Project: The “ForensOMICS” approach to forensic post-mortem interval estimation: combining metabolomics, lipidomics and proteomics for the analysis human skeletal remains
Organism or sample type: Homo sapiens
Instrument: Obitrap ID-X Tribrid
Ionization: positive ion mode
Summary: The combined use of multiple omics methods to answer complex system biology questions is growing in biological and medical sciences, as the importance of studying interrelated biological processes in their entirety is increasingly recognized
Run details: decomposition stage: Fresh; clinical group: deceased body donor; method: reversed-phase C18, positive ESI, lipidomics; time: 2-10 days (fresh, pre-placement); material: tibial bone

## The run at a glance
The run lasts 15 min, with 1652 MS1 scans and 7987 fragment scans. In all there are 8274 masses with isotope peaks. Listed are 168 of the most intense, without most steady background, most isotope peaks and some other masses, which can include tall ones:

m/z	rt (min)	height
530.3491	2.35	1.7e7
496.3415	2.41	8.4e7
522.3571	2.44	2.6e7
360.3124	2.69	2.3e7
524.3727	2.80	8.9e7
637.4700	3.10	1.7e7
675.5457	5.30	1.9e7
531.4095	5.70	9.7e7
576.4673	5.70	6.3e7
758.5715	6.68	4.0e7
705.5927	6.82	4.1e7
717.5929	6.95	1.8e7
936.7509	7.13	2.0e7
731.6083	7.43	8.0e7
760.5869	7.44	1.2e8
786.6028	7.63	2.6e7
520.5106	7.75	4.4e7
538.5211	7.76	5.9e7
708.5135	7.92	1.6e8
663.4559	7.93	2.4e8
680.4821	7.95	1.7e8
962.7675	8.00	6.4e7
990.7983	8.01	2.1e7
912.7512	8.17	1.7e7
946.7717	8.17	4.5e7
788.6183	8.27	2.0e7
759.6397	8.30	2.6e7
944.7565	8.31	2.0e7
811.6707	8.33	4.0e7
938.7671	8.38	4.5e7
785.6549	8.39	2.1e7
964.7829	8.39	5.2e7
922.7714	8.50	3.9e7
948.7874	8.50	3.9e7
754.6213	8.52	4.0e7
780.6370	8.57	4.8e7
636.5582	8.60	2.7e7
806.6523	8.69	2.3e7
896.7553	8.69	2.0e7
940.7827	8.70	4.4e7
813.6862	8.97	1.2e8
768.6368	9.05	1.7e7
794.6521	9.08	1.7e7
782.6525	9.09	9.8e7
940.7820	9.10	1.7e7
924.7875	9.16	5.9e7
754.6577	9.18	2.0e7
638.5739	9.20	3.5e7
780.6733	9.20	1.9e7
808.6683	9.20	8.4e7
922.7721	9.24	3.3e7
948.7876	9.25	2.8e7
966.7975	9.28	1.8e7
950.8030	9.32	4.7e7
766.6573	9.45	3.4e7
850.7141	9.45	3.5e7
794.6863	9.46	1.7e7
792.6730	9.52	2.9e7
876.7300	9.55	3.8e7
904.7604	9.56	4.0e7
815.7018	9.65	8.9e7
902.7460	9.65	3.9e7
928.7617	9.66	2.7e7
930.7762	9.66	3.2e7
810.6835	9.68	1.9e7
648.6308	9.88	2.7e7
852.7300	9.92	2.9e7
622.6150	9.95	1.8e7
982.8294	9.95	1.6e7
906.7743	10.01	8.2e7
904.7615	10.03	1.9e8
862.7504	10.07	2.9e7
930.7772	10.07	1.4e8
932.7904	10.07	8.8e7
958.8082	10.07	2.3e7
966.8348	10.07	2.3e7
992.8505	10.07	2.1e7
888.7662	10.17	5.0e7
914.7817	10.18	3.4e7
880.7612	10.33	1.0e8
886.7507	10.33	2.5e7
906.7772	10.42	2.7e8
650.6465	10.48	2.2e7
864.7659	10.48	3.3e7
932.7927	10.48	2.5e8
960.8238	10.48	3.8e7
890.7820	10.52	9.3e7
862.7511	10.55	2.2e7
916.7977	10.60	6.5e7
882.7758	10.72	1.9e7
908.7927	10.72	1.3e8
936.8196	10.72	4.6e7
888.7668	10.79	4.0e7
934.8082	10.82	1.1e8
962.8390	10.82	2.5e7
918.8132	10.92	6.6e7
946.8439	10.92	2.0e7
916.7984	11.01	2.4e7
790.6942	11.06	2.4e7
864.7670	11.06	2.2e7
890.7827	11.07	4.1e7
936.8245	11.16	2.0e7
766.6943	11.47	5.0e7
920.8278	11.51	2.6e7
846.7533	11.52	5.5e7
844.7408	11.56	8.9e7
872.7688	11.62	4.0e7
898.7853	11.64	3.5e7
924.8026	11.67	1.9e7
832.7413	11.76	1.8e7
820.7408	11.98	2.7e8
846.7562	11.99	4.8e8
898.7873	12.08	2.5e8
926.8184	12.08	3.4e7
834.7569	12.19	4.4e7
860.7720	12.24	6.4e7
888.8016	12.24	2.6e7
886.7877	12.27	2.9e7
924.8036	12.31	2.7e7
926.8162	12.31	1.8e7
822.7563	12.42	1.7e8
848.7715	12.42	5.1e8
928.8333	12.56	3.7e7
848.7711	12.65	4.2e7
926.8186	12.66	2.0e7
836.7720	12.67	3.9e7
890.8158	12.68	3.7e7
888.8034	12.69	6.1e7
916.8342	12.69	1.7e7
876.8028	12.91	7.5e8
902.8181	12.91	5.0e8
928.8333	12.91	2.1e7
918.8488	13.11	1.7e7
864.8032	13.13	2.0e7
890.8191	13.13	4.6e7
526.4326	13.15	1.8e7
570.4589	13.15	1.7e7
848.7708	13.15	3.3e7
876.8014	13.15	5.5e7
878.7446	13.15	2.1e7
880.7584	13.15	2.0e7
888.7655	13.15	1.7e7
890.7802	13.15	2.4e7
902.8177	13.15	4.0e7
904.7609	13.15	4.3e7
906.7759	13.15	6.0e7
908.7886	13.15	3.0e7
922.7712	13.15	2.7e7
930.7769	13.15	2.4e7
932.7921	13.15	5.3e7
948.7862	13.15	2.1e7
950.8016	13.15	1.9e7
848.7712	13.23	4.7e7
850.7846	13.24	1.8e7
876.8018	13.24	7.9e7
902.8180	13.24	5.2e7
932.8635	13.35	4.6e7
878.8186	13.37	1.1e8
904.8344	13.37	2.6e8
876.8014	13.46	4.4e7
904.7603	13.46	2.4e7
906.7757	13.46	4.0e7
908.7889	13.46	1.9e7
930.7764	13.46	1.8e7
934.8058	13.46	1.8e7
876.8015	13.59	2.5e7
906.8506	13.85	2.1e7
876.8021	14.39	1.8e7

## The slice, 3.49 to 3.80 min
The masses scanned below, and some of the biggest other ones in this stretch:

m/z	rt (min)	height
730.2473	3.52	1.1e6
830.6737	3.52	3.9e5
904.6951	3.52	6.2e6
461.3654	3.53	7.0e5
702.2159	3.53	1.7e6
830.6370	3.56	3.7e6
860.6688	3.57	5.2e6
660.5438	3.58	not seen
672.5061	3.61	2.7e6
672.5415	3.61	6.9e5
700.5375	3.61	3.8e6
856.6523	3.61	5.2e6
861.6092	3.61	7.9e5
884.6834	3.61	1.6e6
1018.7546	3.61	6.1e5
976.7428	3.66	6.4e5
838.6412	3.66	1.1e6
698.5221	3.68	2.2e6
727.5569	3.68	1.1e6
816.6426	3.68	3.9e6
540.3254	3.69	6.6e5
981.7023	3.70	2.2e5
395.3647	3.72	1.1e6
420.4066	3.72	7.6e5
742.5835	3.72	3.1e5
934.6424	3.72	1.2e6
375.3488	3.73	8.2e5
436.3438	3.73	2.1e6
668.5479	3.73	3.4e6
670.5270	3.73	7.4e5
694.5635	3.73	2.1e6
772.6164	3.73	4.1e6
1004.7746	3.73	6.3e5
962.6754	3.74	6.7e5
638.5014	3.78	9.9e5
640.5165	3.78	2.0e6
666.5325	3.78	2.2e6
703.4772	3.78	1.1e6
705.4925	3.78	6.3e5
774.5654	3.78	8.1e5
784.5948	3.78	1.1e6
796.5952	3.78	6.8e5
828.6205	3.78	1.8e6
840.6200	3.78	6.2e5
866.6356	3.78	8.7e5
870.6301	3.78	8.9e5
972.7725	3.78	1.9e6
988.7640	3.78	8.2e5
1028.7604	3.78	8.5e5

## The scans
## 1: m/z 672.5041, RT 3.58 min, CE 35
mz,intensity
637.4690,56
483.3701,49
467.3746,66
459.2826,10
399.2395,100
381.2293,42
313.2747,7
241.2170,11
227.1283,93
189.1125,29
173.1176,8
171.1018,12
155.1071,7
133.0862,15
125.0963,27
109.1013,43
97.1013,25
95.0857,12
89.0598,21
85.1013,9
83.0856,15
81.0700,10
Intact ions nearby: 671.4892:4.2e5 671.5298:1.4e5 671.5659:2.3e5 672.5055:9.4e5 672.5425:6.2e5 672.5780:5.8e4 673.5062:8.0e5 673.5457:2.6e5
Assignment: Tentative composition C37H70NO9+.
Peaks:
637.4690: C37H65O8+ (loss of H2O + NH3)
483.3701: C28H51O6+ (loss of C9H19NO3)
467.3746: C28H51O5+
459.2826: C23H41NO8+•
399.2395: C21H35O7+
313.2747: C19H37O3+
241.2170: C15H29O2+
227.1283: C12H19O4+
189.1125: C9H17O4+
173.1176: C9H17O3+
171.1018: C9H15O3+
155.1071: C9H15O2+
125.0963: C8H13O+
109.1013: C8H13+
97.1013: C7H13+
95.0857: C7H11+
85.1013: C6H13+
83.0856: C6H11+
81.0700: C6H9+

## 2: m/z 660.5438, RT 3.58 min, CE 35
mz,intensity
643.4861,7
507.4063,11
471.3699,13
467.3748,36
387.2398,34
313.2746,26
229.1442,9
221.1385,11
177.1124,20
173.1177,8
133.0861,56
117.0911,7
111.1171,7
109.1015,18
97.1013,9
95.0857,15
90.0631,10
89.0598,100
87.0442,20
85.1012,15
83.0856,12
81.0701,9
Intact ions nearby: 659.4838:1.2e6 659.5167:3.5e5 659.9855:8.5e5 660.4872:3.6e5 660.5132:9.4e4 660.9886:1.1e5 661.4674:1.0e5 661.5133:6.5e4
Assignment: Fragments with one fitting formula: 173.1177 C9H17O3+, 133.0861 C6H13O3+, 117.0911 C6H13O2+, 111.1171 C8H15+, 109.1015 C8H13+, 97.1013 C7H13+, 95.0857 C7H11+, 89.0598 C4H9O2+, 87.0442 C4H7O2+, 85.1012 C6H13+, 83.0856 C6H11+, 81.0701 C6H9+. Possible markers: 133.0861 (polyethylene glycol unit), 89.0598 (polyethylene glycol unit).

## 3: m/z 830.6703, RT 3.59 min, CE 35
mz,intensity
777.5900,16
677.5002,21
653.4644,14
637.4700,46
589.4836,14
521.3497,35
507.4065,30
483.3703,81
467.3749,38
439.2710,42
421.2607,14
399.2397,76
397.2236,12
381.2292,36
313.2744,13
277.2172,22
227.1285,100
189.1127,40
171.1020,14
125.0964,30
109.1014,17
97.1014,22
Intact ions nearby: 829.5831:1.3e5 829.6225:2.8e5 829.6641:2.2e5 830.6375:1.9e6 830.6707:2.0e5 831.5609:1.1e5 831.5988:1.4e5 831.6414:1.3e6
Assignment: Fragments with one fitting formula: 171.1020 C9H15O3+, 125.0964 C8H13O+, 109.1014 C8H13+, 97.1014 C7H13+. The spectrum may be mixed.

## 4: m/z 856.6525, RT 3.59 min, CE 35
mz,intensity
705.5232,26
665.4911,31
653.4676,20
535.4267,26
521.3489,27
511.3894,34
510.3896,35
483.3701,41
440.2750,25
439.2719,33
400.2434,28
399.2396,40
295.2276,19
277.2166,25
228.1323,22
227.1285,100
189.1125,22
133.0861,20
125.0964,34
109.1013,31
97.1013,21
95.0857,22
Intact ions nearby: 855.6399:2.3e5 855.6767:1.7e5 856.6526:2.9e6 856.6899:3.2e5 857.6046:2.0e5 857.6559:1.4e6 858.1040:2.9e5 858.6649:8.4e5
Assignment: Tentative composition C48H90NO11+. Another ion of the same compound would help confirm this.
Peaks:
511.3894: C29H53NO6+•
483.3701: C28H51O6+
439.2719: C27H37NO4+•
399.2396: C21H35O7+
295.2276: C18H31O3+
277.2166: C18H29O2+
227.1285: C12H19O4+
189.1125: C9H17O4+
125.0964: C8H13O+
109.1013: C8H13+
97.1013: C7H13+
95.0857: C7H11+

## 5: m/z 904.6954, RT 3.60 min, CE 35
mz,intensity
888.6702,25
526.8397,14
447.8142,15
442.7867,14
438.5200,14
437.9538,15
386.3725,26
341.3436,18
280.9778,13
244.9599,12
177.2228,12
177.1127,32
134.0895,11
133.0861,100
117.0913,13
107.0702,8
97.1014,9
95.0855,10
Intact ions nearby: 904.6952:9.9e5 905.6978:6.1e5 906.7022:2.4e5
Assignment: Tentative composition C46H98NO15+. This scan alone may not settle the call.

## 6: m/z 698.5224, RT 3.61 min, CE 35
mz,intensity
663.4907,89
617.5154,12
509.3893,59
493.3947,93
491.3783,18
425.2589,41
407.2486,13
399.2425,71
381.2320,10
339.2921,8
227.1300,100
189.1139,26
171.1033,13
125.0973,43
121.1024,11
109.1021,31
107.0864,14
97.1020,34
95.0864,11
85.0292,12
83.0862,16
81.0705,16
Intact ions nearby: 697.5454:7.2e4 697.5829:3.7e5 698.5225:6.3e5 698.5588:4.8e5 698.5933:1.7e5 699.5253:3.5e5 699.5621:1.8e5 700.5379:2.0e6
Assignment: Tentative composition C39H72NO9+. The spectrum may be mixed.

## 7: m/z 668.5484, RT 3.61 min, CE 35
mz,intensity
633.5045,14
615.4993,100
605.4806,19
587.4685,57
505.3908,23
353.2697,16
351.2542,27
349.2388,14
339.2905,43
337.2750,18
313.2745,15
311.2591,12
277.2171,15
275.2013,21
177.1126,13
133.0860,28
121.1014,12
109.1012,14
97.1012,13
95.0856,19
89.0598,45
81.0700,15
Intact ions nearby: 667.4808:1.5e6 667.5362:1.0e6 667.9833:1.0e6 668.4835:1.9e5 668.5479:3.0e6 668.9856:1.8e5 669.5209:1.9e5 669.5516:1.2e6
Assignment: C39H74NO7+; most likely C39H70O7 as [M+NH4]+. No structure assigned.
Peaks:
615.4993: C39H67O5+ (loss of 2 H2O + NH3)
605.4806: C37H65O6+
587.4685: C37H63O5+
353.2697: C21H37O4+
351.2542: C21H35O4+
349.2388: C21H33O4+
339.2905: C21H39O3+
337.2750: C21H37O3+
313.2745: C19H37O3+
311.2591: C19H35O3+
277.2171: C18H29O2+
275.2013: C18H27O2+
109.1012: C8H13+
97.1012: C7H13+
95.0856: C7H11+
81.0700: C6H9+

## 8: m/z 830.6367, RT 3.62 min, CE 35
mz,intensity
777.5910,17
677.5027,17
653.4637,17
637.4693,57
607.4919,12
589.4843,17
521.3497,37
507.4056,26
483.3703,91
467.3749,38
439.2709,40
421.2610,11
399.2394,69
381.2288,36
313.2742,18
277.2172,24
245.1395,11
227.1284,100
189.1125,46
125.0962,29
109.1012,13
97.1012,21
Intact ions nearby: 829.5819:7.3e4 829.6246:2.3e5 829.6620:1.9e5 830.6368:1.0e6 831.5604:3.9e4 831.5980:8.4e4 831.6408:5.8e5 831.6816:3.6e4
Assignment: Tentative composition C46H88NO11+.
Peaks:
777.5910: C46H81O9+ (loss of 2 H2O + NH3)
607.4919: C37H67O6+
507.4056: C31H55O5+
483.3703: C28H51O6+
467.3749: C28H51O5+
439.2709: C24H39O7+
421.2610: C27H35NO3+•
399.2394: C21H35O7+
381.2288: C21H33O6+
313.2742: C19H37O3+
277.2172: C18H29O2+
245.1395: C12H21O5+
227.1284: C12H19O4+
189.1125: C9H17O4+
125.0962: C8H13O+
109.1012: C8H13+
97.1012: C7H13+

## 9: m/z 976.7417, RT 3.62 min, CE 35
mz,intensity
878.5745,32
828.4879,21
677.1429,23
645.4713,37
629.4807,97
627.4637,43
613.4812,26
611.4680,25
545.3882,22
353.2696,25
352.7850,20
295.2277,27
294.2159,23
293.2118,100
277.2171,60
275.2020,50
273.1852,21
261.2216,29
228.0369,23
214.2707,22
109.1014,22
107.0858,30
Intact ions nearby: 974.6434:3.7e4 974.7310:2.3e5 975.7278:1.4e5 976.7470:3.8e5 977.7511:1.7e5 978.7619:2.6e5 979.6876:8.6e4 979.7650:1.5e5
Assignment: Fragments with one fitting formula: 109.1014 C8H13+, 107.0858 C8H11+.

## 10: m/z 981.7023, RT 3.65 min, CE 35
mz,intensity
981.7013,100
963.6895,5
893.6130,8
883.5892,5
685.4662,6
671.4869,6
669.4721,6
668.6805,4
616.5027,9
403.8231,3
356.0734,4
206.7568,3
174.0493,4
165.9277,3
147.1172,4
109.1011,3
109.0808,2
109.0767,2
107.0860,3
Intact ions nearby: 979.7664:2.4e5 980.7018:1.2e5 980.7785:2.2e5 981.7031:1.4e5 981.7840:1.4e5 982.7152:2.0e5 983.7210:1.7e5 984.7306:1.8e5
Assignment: Neutral losses: H2O to 963.6895. Fragments with one fitting formula: 147.1172 C11H15+, 109.1011 C8H13+, 109.0767 C6H9N2+, 107.0860 C8H11+.

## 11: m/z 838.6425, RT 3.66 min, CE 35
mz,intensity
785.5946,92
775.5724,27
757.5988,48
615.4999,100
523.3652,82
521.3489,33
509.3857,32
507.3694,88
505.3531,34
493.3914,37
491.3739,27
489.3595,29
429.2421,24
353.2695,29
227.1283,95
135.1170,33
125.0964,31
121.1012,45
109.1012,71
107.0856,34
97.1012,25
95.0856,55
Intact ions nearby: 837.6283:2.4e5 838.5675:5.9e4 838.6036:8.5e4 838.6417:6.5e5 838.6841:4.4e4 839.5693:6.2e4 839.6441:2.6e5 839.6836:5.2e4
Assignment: Tentative composition C48H88NO10+.
Peaks:
785.5946: C48H81O8+ (loss of 2 H2O + NH3)
775.5724: C46H79O9+
757.5988: C47H81O7+
615.4999: C39H67O5+
523.3652: C30H51O7+
521.3489: C30H49O7+
509.3857: C30H53O6+
507.3694: C30H51O6+
505.3531: C30H49O6+
493.3914: C30H53O5+
491.3739: C30H51O5+
489.3595: C30H49O5+
429.2421: C29H33O3+
353.2695: C21H37O4+
227.1283: C12H19O4+
125.0964: C8H13O+
109.1012: C8H13+
107.0856: C8H11+
97.1012: C7H13+
95.0856: C7H11+

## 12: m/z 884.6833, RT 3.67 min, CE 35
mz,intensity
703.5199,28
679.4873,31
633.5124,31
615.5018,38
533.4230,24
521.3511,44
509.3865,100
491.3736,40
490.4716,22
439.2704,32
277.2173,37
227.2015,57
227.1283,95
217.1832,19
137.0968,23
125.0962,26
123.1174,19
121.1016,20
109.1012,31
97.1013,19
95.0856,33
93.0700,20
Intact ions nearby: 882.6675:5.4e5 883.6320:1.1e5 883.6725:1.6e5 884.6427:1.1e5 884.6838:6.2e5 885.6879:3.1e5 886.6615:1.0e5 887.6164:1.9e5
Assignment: Fragments with one fitting formula: 137.0968 C9H13O+, 125.0962 C8H13O+, 123.1174 C9H15+, 109.1012 C8H13+, 97.1013 C7H13+, 95.0856 C7H11+, 93.0700 C7H9+.

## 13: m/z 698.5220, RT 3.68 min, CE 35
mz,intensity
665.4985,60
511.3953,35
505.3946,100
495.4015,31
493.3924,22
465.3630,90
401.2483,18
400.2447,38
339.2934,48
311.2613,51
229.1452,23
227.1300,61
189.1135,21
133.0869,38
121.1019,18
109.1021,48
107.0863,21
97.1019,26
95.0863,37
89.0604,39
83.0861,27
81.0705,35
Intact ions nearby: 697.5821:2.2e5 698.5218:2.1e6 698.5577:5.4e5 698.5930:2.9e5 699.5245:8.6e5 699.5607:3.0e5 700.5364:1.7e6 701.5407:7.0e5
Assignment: Tentative composition C39H72NO9+. This scan alone may not settle the call.
Peaks:
400.2447: C21H36O7+•
339.2934: C24H37N+•
311.2613: C22H33N+•
227.1300: C15H17NO+•
109.1021: C8H13+
107.0863: C8H11+
97.1019: C7H13+
95.0863: C7H11+
83.0861: C6H11+
81.0705: C6H9+

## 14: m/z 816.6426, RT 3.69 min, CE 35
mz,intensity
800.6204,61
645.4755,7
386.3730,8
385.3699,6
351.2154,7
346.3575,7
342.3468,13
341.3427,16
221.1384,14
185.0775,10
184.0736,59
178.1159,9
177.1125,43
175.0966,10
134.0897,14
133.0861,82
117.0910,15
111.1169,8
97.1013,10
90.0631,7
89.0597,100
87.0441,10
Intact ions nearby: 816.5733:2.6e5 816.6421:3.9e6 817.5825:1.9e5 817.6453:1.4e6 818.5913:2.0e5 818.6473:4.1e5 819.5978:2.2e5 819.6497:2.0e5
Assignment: Fragments with one fitting formula: 133.0861 C6H13O3+, 117.0910 C6H13O2+, 111.1169 C8H15+, 97.1013 C7H13+, 89.0597 C4H9O2+, 87.0441 C4H7O2+. Possible markers: 133.0861 (polyethylene glycol unit), 89.0597 (polyethylene glycol unit).

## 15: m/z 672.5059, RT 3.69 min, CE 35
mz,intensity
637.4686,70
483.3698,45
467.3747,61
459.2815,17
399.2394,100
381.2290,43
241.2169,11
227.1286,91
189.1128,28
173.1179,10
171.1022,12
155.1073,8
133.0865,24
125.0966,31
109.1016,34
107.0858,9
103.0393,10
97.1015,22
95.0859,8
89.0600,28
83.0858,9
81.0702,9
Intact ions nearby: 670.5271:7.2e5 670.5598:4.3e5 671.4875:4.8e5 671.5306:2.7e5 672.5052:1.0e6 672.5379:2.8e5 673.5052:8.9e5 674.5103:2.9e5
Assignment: Neutral losses: H2O + NH3 to 637.4686. Fragments with one fitting formula: 173.1179 C9H17O3+, 171.1022 C9H15O3+, 155.1073 C9H15O2+, 133.0865 C6H13O3+, 125.0966 C8H13O+, 109.1016 C8H13+, 107.0858 C8H11+, 103.0393 C4H7O3+, 97.1015 C7H13+, 95.0859 C7H11+, 89.0600 C4H9O2+, 83.0858 C6H11+, 81.0702 C6H9+. Possible markers: 133.0865 (polyethylene glycol unit), 89.0600 (polyethylene glycol unit).

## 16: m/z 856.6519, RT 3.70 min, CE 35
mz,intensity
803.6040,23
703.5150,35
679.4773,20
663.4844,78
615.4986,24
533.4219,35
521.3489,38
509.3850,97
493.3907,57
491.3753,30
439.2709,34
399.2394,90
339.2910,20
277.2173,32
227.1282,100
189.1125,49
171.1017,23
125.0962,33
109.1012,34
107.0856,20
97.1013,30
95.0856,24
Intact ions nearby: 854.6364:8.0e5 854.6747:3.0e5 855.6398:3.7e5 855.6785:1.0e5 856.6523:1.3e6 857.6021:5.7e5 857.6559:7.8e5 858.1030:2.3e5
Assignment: Tentative composition C48H90NO11+.
Peaks:
803.6040: C48H83O9+ (loss of 2 H2O + NH3)
533.4219: C33H57O5+
509.3850: C30H53O6+
493.3907: C30H53O5+
491.3753: C30H51O5+
439.2709: C24H39O7+
399.2394: C21H35O7+
339.2910: C21H39O3+
277.2173: C18H29O2+
227.1282: C12H19O4+
189.1125: C9H17O4+
171.1017: C9H15O3+
125.0962: C8H13O+
109.1012: C8H13+
107.0856: C8H11+
97.1013: C7H13+
95.0856: C7H11+

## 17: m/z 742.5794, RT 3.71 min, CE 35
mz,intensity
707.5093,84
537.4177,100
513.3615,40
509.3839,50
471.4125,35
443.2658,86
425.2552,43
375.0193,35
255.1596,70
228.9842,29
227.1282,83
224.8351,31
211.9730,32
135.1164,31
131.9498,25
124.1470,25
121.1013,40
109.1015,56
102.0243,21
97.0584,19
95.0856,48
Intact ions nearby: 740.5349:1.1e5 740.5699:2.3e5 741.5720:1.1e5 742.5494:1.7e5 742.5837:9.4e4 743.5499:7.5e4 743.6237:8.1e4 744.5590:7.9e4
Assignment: Fragments with one fitting formula: 109.1015 C8H13+, 95.0856 C7H11+. The spectrum may be mixed.

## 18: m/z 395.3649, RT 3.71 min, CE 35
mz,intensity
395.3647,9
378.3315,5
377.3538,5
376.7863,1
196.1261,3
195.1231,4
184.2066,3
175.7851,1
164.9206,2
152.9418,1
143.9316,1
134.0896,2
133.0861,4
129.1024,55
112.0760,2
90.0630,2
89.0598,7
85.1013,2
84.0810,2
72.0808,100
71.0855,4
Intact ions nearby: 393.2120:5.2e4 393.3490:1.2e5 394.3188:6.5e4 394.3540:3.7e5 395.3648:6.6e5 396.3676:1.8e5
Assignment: Level 4: C24H47N2O2+.
Peaks:
395.3647: precursor
377.3538: C24H45N2O+ (loss of H2O)
129.1024: C6H13N2O+
72.0808: C4H10N+
71.0855: C5H11+

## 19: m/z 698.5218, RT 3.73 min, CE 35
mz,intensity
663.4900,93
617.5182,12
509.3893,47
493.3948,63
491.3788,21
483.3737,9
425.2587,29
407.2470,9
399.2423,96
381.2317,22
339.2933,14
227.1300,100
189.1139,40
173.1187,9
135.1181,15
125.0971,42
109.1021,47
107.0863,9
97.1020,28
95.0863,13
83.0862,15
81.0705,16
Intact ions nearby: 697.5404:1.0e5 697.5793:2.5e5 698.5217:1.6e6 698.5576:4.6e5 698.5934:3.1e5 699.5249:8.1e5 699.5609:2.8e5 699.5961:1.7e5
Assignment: Tentative composition C39H72NO9+.

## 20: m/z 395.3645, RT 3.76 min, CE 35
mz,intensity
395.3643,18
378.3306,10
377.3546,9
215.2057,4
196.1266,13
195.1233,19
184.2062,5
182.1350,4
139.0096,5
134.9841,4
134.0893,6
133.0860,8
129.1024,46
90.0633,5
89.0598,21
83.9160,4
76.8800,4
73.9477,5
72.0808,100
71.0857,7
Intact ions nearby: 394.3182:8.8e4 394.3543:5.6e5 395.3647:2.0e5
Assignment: Tentative composition C24H47N2O2+. This spectrum alone may not be enough to confirm it.
Peaks:
395.3643: precursor
377.3546: C24H45N2O+ (loss of H2O)
184.2062: C12H26N+
129.1024: C6H13N2O+
72.0808: C4H10N+
71.0857: C5H11+

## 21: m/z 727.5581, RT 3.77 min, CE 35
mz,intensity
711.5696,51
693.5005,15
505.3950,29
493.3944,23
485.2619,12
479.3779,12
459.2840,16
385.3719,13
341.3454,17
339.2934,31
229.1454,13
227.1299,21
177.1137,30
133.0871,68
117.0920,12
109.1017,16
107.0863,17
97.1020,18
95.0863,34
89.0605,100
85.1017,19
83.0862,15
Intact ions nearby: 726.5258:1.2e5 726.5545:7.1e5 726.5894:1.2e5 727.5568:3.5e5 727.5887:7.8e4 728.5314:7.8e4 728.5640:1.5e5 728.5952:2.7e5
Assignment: Tentative composition C38H79O12+.

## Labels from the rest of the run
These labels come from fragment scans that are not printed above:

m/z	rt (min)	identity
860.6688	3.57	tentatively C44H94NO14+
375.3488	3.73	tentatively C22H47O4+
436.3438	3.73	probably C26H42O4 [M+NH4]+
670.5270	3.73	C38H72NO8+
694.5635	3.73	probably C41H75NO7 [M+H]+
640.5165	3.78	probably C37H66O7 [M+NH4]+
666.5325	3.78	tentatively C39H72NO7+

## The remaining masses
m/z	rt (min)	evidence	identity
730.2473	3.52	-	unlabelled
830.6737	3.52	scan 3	unlabelled
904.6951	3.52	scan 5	tentatively C46H98NO15+
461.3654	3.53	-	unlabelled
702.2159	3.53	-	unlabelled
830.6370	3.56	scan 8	tentatively C46H88NO11+
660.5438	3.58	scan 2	unlabelled
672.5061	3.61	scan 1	tentatively C37H70NO9+
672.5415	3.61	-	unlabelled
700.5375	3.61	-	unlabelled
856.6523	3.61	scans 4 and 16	tentatively C48H90NO11+
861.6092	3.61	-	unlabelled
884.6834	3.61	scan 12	unlabelled
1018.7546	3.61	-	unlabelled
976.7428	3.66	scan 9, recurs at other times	unlabelled (perhaps background, or a peak's tail)
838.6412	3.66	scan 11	tentatively C48H88NO10+
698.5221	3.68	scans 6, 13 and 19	tentatively C39H72NO9+ (the spectrum may be mixed)
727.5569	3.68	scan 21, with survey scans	probably an isotope peak of 726.5538, and not the ion that its scan alone suggests
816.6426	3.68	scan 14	unlabelled
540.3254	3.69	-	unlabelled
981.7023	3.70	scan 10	unlabelled
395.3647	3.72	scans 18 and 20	C24H47N2O2+
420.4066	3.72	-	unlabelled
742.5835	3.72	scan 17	unlabelled
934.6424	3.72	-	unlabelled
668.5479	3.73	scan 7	probably C39H70O7 [M+NH4]+
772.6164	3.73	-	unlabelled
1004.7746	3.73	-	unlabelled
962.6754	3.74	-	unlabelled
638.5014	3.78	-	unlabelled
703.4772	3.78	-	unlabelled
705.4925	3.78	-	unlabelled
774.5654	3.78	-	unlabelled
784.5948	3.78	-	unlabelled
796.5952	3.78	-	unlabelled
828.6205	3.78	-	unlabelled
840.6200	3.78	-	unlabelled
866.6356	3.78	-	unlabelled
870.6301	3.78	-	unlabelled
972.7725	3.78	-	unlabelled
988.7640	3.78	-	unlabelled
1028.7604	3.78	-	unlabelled